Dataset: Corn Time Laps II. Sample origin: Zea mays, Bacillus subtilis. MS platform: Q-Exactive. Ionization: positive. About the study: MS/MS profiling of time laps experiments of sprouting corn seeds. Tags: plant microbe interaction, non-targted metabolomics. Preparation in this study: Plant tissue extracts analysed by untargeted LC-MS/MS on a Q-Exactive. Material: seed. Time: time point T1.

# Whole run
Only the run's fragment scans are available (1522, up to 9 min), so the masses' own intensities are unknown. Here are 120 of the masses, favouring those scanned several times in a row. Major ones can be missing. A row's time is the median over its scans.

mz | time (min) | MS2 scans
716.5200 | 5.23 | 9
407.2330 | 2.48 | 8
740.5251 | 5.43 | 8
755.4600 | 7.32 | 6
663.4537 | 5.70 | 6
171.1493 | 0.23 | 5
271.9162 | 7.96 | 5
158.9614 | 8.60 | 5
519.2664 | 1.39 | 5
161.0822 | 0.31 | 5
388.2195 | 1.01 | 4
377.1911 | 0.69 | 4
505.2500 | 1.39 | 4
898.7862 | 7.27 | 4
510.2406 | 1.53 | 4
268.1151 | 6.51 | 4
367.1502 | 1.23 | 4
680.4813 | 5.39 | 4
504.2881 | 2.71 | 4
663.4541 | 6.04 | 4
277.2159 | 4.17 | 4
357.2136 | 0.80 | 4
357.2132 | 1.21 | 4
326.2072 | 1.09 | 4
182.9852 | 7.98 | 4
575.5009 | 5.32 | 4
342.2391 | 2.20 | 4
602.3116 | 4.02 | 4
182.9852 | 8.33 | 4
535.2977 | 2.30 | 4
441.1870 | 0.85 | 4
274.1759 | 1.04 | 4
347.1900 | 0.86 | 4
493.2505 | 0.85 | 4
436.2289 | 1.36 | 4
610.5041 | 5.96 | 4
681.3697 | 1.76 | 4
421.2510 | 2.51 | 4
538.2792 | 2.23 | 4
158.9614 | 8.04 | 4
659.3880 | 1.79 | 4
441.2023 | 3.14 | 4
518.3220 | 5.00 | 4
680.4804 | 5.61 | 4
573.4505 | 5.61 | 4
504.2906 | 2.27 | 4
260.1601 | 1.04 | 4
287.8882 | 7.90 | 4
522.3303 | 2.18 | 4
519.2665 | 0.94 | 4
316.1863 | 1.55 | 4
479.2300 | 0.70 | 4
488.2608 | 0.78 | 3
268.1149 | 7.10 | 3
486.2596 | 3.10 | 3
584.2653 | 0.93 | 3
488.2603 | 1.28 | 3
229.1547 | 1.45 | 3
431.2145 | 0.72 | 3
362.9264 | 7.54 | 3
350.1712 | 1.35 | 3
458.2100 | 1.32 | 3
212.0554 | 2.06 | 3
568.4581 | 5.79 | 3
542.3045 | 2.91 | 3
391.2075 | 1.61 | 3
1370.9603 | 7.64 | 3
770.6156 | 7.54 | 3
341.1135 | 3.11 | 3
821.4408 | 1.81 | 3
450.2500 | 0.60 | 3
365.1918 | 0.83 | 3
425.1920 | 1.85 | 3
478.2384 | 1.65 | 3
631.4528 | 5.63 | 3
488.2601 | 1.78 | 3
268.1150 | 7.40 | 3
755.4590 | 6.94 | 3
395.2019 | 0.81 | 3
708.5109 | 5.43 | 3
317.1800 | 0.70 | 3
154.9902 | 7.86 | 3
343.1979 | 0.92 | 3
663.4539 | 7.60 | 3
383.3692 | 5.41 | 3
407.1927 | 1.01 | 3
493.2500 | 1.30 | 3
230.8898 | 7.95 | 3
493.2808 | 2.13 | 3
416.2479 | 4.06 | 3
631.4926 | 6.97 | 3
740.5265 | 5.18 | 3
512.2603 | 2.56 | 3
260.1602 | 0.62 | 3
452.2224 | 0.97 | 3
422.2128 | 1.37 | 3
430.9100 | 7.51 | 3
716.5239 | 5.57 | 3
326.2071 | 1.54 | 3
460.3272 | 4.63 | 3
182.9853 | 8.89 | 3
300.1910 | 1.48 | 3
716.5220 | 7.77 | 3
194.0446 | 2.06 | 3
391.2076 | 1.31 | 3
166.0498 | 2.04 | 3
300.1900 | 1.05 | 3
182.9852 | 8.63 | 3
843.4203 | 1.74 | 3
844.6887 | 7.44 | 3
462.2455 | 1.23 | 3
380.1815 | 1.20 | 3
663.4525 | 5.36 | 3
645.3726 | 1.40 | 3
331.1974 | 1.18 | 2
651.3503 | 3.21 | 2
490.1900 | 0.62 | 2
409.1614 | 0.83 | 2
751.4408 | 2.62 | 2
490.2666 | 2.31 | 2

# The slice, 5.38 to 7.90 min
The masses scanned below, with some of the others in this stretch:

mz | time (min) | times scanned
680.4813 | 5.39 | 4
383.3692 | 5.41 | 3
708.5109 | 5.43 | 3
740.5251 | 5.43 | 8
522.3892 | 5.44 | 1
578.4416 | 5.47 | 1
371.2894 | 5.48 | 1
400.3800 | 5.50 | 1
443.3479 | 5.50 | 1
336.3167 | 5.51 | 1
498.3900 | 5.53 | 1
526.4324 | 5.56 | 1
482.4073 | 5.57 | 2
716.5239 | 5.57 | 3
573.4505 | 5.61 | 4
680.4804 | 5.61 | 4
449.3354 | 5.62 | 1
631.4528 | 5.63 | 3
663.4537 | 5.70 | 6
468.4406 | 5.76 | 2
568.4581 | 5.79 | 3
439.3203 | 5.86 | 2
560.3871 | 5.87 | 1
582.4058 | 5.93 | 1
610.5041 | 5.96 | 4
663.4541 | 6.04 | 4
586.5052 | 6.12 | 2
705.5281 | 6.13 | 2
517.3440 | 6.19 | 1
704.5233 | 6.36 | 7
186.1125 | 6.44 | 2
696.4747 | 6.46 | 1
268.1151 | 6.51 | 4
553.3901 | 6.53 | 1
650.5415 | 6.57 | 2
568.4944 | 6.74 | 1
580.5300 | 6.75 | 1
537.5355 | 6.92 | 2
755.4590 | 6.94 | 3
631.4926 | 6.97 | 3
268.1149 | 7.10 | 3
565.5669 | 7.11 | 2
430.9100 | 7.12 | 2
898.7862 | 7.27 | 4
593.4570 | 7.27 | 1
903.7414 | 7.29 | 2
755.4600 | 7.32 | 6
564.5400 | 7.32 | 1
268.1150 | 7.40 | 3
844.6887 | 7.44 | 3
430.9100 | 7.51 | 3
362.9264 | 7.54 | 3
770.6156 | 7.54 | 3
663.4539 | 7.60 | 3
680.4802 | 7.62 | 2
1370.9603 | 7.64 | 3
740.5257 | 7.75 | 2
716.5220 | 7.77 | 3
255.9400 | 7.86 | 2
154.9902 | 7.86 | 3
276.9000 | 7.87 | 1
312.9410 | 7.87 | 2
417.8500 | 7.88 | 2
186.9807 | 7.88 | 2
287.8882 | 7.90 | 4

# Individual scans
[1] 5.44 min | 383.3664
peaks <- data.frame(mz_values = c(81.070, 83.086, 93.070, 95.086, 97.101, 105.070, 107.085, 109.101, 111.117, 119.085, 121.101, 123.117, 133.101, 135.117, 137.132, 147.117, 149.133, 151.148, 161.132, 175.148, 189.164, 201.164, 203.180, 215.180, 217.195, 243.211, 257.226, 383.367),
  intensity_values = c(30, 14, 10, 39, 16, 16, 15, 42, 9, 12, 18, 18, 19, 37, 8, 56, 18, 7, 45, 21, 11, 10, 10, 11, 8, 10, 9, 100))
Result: Ion formula C28H47+; adduct and structure open. Likely class: Steroids and steroid derivatives.
Fragment ions:
  m/z 383.367 C28H47+ (precursor)
  m/z 257.226 C19H29+ (loss of C9H18)
  m/z 243.211 C18H27+ (loss of C10H20)
  m/z 217.195 C16H25+ (loss of C12H22)
  m/z 215.180 C16H23+ (loss of C12H24)
  m/z 203.180 C15H23+ (loss of C13H24)
  m/z 201.164 C15H21+ (loss of C13H26)
  m/z 189.164 C14H21+ (loss of C14H26)
  m/z 175.148 C13H19+
  m/z 161.132 C12H17+
  m/z 151.148 C11H19+
  m/z 149.133 C11H17+
  m/z 147.117 C11H15+
  m/z 137.132 C10H17+
  m/z 135.117 C10H15+
  m/z 133.101 C10H13+
  m/z 123.117 C9H15+
  m/z 121.101 C9H13+
  m/z 119.085 C9H11+
  m/z 111.117 C8H15+
  m/z 109.101 C8H13+
  m/z 107.085 C8H11+
  m/z 105.070 C8H9+
  m/z 97.101 C7H13+
  m/z 95.086 C7H11+
  m/z 93.070 C7H9+
  m/z 83.086 C6H11+
  m/z 81.070 C6H9+
Possible structures (probability):
  Campesterol, CC(C)C(C)CCC(C)C1CCC2C3CC=C4CC(O)CCC4(C)C3CCC12C as [M+H-H2O]+, p=0.26
  6alpha-hydroxycampestanol, CC(C)C(C)CCC(C)C1CCC2C3CC(O)C4CC(O)CCC4(C)C3CCC12C as [M+H-2H2O]+, p=0.04
  none of these, p=0.70

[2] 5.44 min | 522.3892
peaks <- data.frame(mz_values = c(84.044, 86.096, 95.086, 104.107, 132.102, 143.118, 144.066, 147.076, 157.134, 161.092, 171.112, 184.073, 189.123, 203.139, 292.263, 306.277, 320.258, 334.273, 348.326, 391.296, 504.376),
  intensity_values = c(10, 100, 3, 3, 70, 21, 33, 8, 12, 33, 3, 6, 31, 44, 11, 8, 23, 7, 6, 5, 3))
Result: C29H52N3O5+; most likely C29H51N3O5 as [M+H]+. No structure assigned.
Fragment ions:
  m/z 391.296 C23H39N2O3+ (loss of C6H13NO2)
  m/z 348.326 C23H42NO+ (loss of C6H10N2O4)
  m/z 334.273 C21H36NO2+ (loss of C8H16N2O3)
  m/z 320.258 C20H34NO2+
  m/z 292.263 C19H34NO+
  m/z 203.139 C9H19N2O3+
  m/z 189.123 C8H17N2O3+
  m/z 161.092 C6H13N2O3+
  m/z 157.134 C8H17N2O+
  m/z 147.076 C5H11N2O3+
  m/z 144.066 C6H10NO3+
  m/z 143.118 C7H15N2O+
  m/z 132.102 C6H14NO2+
  m/z 86.096 C5H12N+
  m/z 84.044 C4H6NO+

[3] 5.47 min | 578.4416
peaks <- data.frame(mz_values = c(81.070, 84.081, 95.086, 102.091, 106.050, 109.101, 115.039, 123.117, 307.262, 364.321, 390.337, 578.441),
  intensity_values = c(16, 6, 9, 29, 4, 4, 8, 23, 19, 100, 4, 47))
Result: Best ion formula, uncertain: C34H60NO6+.
Fragment ions:
  m/z 578.441 C34H60NO6+ (precursor)
  m/z 364.321 C23H42NO2+
  m/z 307.262 C20H35O2+
  m/z 123.117 C9H15+
  m/z 115.039 C5H7O3+
  m/z 102.091 C5H12NO+
  m/z 95.086 C7H11+
  m/z 84.081 C5H10N+
  m/z 81.070 C6H9+

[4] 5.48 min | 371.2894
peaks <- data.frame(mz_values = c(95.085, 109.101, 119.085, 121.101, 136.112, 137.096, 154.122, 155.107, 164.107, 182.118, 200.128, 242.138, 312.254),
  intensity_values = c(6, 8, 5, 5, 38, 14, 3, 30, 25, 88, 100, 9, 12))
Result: Ion formula C20H39N2O4+; adduct and structure open. Likely class: Fatty Acyls.
Fragment ions:
  m/z 312.254 C18H34NO3+ (loss of C2H5NO)
  m/z 242.138 C12H20NO4+ (loss of C8H19N)
  m/z 200.128 C10H18NO3+ (loss of C10H21NO)
  m/z 182.118 C10H16NO2+ (loss of C10H23NO2)
  m/z 164.107 C10H14NO+
  m/z 155.107 C9H15O2+
  m/z 137.096 C9H13O+
  m/z 136.112 C9H14N+
  m/z 121.101 C9H13+
  m/z 119.085 C9H11+
  m/z 109.101 C8H13+
  m/z 95.085 C7H11+

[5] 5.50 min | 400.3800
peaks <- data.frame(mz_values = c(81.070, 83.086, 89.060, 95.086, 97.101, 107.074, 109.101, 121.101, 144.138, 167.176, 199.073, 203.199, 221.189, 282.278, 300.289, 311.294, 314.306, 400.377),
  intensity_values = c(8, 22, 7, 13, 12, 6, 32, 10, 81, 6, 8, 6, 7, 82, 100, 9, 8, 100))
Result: C24H50NO3+; most likely C24H49NO3 as [M+H]+. No structure assigned.
Fragment ions:
  m/z 400.377 C24H50NO3+ (precursor)
  m/z 314.306 C19H40NO2+ (loss of C5H10O)
  m/z 311.294 C20H39O2+ (loss of C4H11NO)
  m/z 300.289 C18H38NO2+ (loss of C6H12O)
  m/z 282.278 C18H36NO+ (loss of C6H14O2)
  m/z 203.199 C12H27O2+ (loss of C12H23NO)
  m/z 144.138 C8H18NO+
  m/z 121.101 C9H13+
  m/z 109.101 C8H13+
  m/z 97.101 C7H13+
  m/z 95.086 C7H11+
  m/z 83.086 C6H11+
  m/z 81.070 C6H9+

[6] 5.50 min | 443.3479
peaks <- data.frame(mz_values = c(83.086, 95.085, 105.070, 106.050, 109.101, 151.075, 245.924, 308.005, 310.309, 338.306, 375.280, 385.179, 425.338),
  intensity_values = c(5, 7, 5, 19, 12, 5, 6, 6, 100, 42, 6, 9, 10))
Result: Best ion formula, uncertain: C24H47N2O5+. Likely class: Carboxylic acids and derivatives.
Fragment ions:
  m/z 425.338 C24H45N2O4+ (loss of H2O)
  m/z 338.306 C21H40NO2+ (loss of C3H7NO3)
  m/z 310.309 C20H40NO+ (loss of C4H7NO4)
  m/z 151.075 C9H11O2+
  m/z 109.101 C8H13+
  m/z 106.050 C3H8NO3+
  m/z 105.070 C8H9+
  m/z 95.085 C7H11+
  m/z 83.086 C6H11+

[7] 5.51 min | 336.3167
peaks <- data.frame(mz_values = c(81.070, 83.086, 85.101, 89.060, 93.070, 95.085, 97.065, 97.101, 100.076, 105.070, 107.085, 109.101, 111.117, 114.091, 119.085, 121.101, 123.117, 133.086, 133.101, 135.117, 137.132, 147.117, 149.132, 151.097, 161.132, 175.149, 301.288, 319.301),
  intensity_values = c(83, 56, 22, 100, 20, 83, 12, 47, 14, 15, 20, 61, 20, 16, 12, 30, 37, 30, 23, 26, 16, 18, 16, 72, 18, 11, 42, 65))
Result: By mass alone: 135.117 C10H15+, 133.101 C10H13+, 123.117 C9H15+, 121.101 C9H13+, 119.085 C9H11+, 111.117 C8H15+, 109.101 C8H13+, 107.085 C8H11+, 105.070 C8H9+, 97.101 C7H13+, 95.085 C7H11+, 93.070 C7H9+, 89.060 C4H9O2+, 85.101 C6H13+, 83.086 C6H11+, 81.070 C6H9+. Possible markers: 89.060 (polyethylene glycol unit). Formula: undetermined. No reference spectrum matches.

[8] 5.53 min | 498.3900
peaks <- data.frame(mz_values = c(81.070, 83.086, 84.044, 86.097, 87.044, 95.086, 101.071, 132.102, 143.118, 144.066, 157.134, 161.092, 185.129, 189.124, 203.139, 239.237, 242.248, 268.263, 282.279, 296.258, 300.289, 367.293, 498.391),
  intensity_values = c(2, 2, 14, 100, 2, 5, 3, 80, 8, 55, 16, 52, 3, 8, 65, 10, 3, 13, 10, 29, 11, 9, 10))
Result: C27H52N3O5+; most likely C27H51N3O5 as [M+H]+. No structure assigned.
Fragment ions:
  m/z 498.391 C27H52N3O5+ (precursor)
  m/z 367.293 C21H39N2O3+ (loss of C6H13NO2)
  m/z 300.289 C18H38NO2+ (loss of C9H14N2O3)
  m/z 296.258 C18H34NO2+
  m/z 282.279 C18H36NO+
  m/z 268.263 C17H34NO+
  m/z 239.237 C16H31O+
  m/z 203.139 C9H19N2O3+
  m/z 189.124 C8H17N2O3+
  m/z 161.092 C6H13N2O3+
  m/z 157.134 C8H17N2O+
  m/z 144.066 C6H10NO3+
  m/z 143.118 C7H15N2O+
  m/z 132.102 C6H14NO2+
  m/z 95.086 C7H11+
  m/z 86.097 C5H12N+
  m/z 84.044 C4H6NO+

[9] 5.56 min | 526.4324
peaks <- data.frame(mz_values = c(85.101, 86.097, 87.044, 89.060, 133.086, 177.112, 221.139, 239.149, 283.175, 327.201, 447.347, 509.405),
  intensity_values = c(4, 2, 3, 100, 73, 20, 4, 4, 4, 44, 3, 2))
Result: C27H60NO8+; most likely C27H56O8 as [M+NH4]+. No structure assigned. Likely class: Organooxygen compounds.
Fragment ions:
  m/z 327.201 C14H31O8+ (loss of C13H29N)
  m/z 283.175 C12H27O7+
  m/z 239.149 C10H23O6+
Possible structures for C27H56O8 [M+NH4]+ (probability):
  CCCCCCCCCCCCCOCCOCCOCCOCCOCCOCCOCCO, p=0.19
  CCCCCCCCCCCC(C)OCCOCCOCCOCCOCCOCCOCCO (in silico), p=0.10
  none of these, p=0.71

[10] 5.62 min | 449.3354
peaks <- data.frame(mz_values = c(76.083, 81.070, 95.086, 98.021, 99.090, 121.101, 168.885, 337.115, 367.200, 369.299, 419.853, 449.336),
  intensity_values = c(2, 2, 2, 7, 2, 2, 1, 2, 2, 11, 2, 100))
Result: By mass alone: 121.101 C9H13+, 95.086 C7H11+, 81.070 C6H9+. Formula: undetermined. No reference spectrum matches.

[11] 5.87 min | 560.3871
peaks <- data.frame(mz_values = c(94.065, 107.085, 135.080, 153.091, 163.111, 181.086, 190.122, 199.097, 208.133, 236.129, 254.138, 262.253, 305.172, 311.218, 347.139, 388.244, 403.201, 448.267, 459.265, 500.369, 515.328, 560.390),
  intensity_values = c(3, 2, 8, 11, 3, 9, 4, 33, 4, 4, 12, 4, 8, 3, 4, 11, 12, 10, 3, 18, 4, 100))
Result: Losses from the precursor: C2H7N to 515.328, C2H4O2 to 500.369. By mass alone: 107.085 C8H11+, 94.065 C6H8N+. Formula: undetermined. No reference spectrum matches.

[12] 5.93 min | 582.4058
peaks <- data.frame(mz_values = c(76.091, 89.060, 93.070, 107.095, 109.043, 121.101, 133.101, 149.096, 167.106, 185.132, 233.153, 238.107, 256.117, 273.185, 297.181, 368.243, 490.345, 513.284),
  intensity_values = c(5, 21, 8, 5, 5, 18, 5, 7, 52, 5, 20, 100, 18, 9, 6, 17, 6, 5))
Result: By mass alone: 133.101 C10H13+, 121.101 C9H13+, 93.070 C7H9+, 89.060 C4H9O2+. Possible markers: 89.060 (polyethylene glycol unit). Formula: undetermined. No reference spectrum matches.

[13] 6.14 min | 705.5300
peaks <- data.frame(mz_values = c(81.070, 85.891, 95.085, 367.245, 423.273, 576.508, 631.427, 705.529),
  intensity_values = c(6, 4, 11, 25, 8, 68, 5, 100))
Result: By mass alone: 95.085 C7H11+, 81.070 C6H9+. Formula: undetermined. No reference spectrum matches.

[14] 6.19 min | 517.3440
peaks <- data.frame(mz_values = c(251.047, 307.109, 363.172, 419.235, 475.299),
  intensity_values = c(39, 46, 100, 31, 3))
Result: Best ion formula, uncertain: C31H50O4P+.
Fragment ions:
  m/z 419.235 C24H36O4P+ (loss of C7H14)
  m/z 363.172 C20H28O4P+ (loss of C11H22)
  m/z 307.109 C16H20O4P+
  m/z 251.047 C12H12O4P+
Possible structures for C31H49O4P [M+H]+ (probability):
  CC(C)OP(=O)(Oc1ccc(C(C)(C)C)cc1C(C)(C)C)Oc1ccc(C(C)(C)C)cc1C(C)(C)C (in silico), p=0.12
  none of these, p=0.88

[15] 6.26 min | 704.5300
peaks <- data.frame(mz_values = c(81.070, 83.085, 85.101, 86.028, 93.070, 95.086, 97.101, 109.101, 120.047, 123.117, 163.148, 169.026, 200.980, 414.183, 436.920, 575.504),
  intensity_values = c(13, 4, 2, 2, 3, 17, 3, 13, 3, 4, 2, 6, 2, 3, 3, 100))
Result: By mass alone: 109.101 C8H13+, 95.086 C7H11+, 81.070 C6H9+. Formula: undetermined. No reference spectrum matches.

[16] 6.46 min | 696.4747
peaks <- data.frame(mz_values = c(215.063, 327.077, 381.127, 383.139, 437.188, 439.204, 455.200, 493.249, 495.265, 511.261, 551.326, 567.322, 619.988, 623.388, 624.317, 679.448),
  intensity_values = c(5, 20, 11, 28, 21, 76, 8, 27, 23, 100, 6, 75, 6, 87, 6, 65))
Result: Best ion formula, uncertain: C42H67NO5P+.
Fragment ions:
  m/z 679.448 C42H64O5P+ (loss of NH3)
  m/z 623.388 C38H56O5P+ (loss of C4H11N)
  m/z 567.322 C34H48O5P+ (loss of C8H19N)
  m/z 551.326 C34H48O4P+ (loss of C8H19NO)
  m/z 511.261 C30H40O5P+ (loss of C12H27N)
  m/z 495.265 C30H40O4P+
  m/z 455.200 C26H32O5P+
  m/z 439.204 C26H32O4P+
  m/z 383.139 C22H24O4P+
  m/z 327.077 C18H16O4P+

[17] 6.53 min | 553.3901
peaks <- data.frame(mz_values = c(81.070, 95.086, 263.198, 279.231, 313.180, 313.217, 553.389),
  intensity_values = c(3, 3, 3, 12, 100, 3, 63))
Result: Likely CCCCCCCCCCCCOC(=O)CCSCCC(=O)OCCCCCCC(O)CCCCC or a close isomer (C30H58O5S, [M+Na]+). This ion alone may not settle the call.
Fragment ions:
  m/z 553.389 C30H58NaO5S+ (precursor)
  m/z 313.180 C15H30NaO3S+

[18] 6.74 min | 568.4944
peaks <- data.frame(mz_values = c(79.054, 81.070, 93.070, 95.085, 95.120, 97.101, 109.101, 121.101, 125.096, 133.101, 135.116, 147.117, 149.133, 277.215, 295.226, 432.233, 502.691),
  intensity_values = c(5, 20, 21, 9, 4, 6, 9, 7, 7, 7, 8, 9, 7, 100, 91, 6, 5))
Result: C34H66NO5+; most likely C34H62O5 as [M+NH4]+. No structure assigned.
Fragment ions:
  m/z 295.226 C18H31O3+
  m/z 277.215 C18H29O2+
  m/z 149.133 C11H17+
  m/z 147.117 C11H15+
  m/z 135.116 C10H15+
  m/z 133.101 C10H13+
  m/z 125.096 C8H13O+
  m/z 121.101 C9H13+
  m/z 109.101 C8H13+
  m/z 97.101 C7H13+
  m/z 95.085 C7H11+
  m/z 93.070 C7H9+
  m/z 81.070 C6H9+
  m/z 79.054 C6H7+

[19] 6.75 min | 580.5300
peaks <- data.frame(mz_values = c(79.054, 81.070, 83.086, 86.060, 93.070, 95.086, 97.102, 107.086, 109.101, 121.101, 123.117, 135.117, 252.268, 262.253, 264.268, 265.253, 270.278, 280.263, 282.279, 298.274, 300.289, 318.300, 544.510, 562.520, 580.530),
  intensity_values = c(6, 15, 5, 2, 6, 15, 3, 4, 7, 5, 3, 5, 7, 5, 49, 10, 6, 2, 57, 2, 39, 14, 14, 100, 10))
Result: Tentatively the lipid Cer 36:2;O3 (C36H69NO4, [M+H]+).
Fragment ions:
  m/z 580.530 C36H70NO4+ (precursor)
  m/z 562.520 C36H68NO3+ (loss of H2O)
  m/z 544.510 C36H66NO2+ (loss of 2 H2O)
  m/z 318.300 C18H40NO3+
  m/z 300.289 C18H38NO2+
  m/z 282.279 C18H36NO+
  m/z 270.278 C17H36NO+
  m/z 265.253 C18H33O+
  m/z 264.268 C18H34N+
  m/z 262.253 C18H32N+
  m/z 252.268 C17H34N+
  m/z 135.117 C10H15+
  m/z 121.101 C9H13+
  m/z 109.101 C8H13+
  m/z 107.086 C8H11+
  m/z 95.086 C7H11+
  m/z 93.070 C7H9+
  m/z 83.086 C6H11+
  m/z 81.070 C6H9+
  m/z 79.054 C6H7+

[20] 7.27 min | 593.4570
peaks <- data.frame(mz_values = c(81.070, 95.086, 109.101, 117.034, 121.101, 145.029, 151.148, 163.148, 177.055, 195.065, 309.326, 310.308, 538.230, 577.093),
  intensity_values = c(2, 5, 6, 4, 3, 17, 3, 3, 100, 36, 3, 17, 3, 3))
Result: Best ion formula, uncertain: C39H61O4+.
Fragment ions:
  m/z 195.065 C10H11O4+
  m/z 177.055 C10H9O3+
  m/z 145.029 C9H5O2+
  m/z 109.101 C8H13+
  m/z 95.086 C7H11+

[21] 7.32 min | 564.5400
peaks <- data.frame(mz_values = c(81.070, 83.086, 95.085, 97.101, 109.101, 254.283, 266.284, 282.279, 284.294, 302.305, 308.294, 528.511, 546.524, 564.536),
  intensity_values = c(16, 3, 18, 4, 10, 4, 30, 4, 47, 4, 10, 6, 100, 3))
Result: Tentatively the lipid Cer 36:2;O2 (C36H69NO3, [M+H]+).
Fragment ions:
  m/z 564.536 C36H70NO3+ (precursor)
  m/z 546.524 C36H68NO2+ (loss of H2O)
  m/z 528.511 C36H66NO+ (loss of 2 H2O)
  m/z 308.294 C20H38NO+
  m/z 284.294 C18H38NO+
  m/z 266.284 C18H36N+
  m/z 109.101 C8H13+
  m/z 95.085 C7H11+
  m/z 81.070 C6H9+

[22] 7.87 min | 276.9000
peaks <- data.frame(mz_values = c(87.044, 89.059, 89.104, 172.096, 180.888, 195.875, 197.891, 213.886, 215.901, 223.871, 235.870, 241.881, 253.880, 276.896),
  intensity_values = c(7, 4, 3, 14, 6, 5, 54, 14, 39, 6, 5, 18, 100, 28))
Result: Reads as inorganic or metal-containing ion.

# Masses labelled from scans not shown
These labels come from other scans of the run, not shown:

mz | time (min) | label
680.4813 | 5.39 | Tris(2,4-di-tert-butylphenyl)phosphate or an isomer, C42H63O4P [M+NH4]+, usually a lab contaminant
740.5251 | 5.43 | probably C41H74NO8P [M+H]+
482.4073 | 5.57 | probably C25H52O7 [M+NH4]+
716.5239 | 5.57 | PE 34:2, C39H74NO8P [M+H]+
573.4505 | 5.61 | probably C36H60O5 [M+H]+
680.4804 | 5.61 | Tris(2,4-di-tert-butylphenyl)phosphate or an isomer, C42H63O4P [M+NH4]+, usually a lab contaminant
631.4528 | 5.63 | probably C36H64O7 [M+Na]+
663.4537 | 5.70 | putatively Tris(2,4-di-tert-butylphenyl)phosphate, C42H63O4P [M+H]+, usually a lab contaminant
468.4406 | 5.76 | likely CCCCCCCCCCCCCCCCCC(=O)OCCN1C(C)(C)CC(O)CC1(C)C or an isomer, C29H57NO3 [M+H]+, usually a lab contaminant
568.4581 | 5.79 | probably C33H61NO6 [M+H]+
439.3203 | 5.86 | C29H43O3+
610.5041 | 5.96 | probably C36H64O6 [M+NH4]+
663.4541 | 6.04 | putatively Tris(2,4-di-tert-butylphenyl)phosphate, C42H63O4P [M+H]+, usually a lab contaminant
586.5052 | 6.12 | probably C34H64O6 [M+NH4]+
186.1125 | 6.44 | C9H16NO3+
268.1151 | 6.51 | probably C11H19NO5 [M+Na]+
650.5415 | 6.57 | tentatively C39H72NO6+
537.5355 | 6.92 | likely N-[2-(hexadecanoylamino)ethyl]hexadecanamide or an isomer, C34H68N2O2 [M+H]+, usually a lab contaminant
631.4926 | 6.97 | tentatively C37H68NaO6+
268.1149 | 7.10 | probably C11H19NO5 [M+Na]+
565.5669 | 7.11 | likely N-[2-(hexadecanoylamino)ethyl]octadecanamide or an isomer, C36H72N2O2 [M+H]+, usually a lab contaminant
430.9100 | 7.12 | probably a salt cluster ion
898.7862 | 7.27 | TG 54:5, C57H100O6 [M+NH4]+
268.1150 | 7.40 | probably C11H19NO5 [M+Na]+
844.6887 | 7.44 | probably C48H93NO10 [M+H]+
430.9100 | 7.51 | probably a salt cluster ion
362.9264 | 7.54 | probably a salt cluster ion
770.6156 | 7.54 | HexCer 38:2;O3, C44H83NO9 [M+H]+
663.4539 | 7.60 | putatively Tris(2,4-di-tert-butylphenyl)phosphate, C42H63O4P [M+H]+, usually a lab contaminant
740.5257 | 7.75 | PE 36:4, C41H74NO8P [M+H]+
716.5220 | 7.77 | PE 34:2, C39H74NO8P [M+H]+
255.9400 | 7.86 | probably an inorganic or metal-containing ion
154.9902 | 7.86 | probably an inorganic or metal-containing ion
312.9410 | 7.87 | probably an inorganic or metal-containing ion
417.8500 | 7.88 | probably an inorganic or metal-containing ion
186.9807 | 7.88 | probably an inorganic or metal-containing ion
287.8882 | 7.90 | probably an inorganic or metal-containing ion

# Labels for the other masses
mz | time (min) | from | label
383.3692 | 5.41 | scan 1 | C28H47+
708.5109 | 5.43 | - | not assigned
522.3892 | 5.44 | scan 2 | probably C29H51N3O5 [M+H]+
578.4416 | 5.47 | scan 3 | tentatively C34H60NO6+
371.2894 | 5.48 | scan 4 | C20H39N2O4+
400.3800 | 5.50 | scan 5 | probably C24H49NO3 [M+H]+
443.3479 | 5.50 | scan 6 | tentatively C24H47N2O5+
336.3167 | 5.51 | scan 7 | not assigned
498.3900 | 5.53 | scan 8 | probably C27H51N3O5 [M+H]+
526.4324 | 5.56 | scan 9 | probably C27H56O8 [M+NH4]+
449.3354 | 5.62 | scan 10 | not assigned
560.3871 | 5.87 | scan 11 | not assigned
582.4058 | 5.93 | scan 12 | not assigned
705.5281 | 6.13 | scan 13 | not assigned
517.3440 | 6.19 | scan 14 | tentatively C31H50O4P+
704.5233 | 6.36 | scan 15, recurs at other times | not assigned (perhaps background, or a peak's tail)
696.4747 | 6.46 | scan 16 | tentatively C42H67NO5P+
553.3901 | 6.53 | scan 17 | likely CCCCCCCCCCCCOC(=O)CCSCCC(=O)OCCCCCCC(O)CCCCC or an isomer, C30H58O5S [M+Na]+, usually a lab contaminant
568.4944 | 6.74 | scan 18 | probably C34H62O5 [M+NH4]+
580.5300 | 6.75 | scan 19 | tentatively Cer 36:2;O3, C36H69NO4 [M+H]+
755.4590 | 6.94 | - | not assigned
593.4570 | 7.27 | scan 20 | tentatively C39H61O4+
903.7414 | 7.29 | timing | probably [M+Na]+ of the molecule that gives 898.7862 (TG 54:5)
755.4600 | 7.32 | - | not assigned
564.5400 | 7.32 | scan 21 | tentatively Cer 36:2;O2, C36H69NO3 [M+H]+
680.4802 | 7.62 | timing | probably [M+NH4]+ of the molecule that gives 663.4539 (putatively Tris(2,4-di-tert-butylphenyl)phosphate), usually a lab contaminant
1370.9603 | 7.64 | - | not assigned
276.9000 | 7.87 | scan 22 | probably an inorganic or metal-containing ion

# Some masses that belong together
- At 7.27 min, 2 masses probably come from one molecule, TG 54:5 (C57H100O6): 898.7862 [M+NH4]+ and 903.7414 [M+Na]+.
- At 7.60 min, 2 masses probably come from one molecule, putatively Tris(2,4-di-tert-butylphenyl)phosphate (C42H63O4P), usually a lab contaminant: 663.4539 [M+H]+ and 680.4802 [M+NH4]+.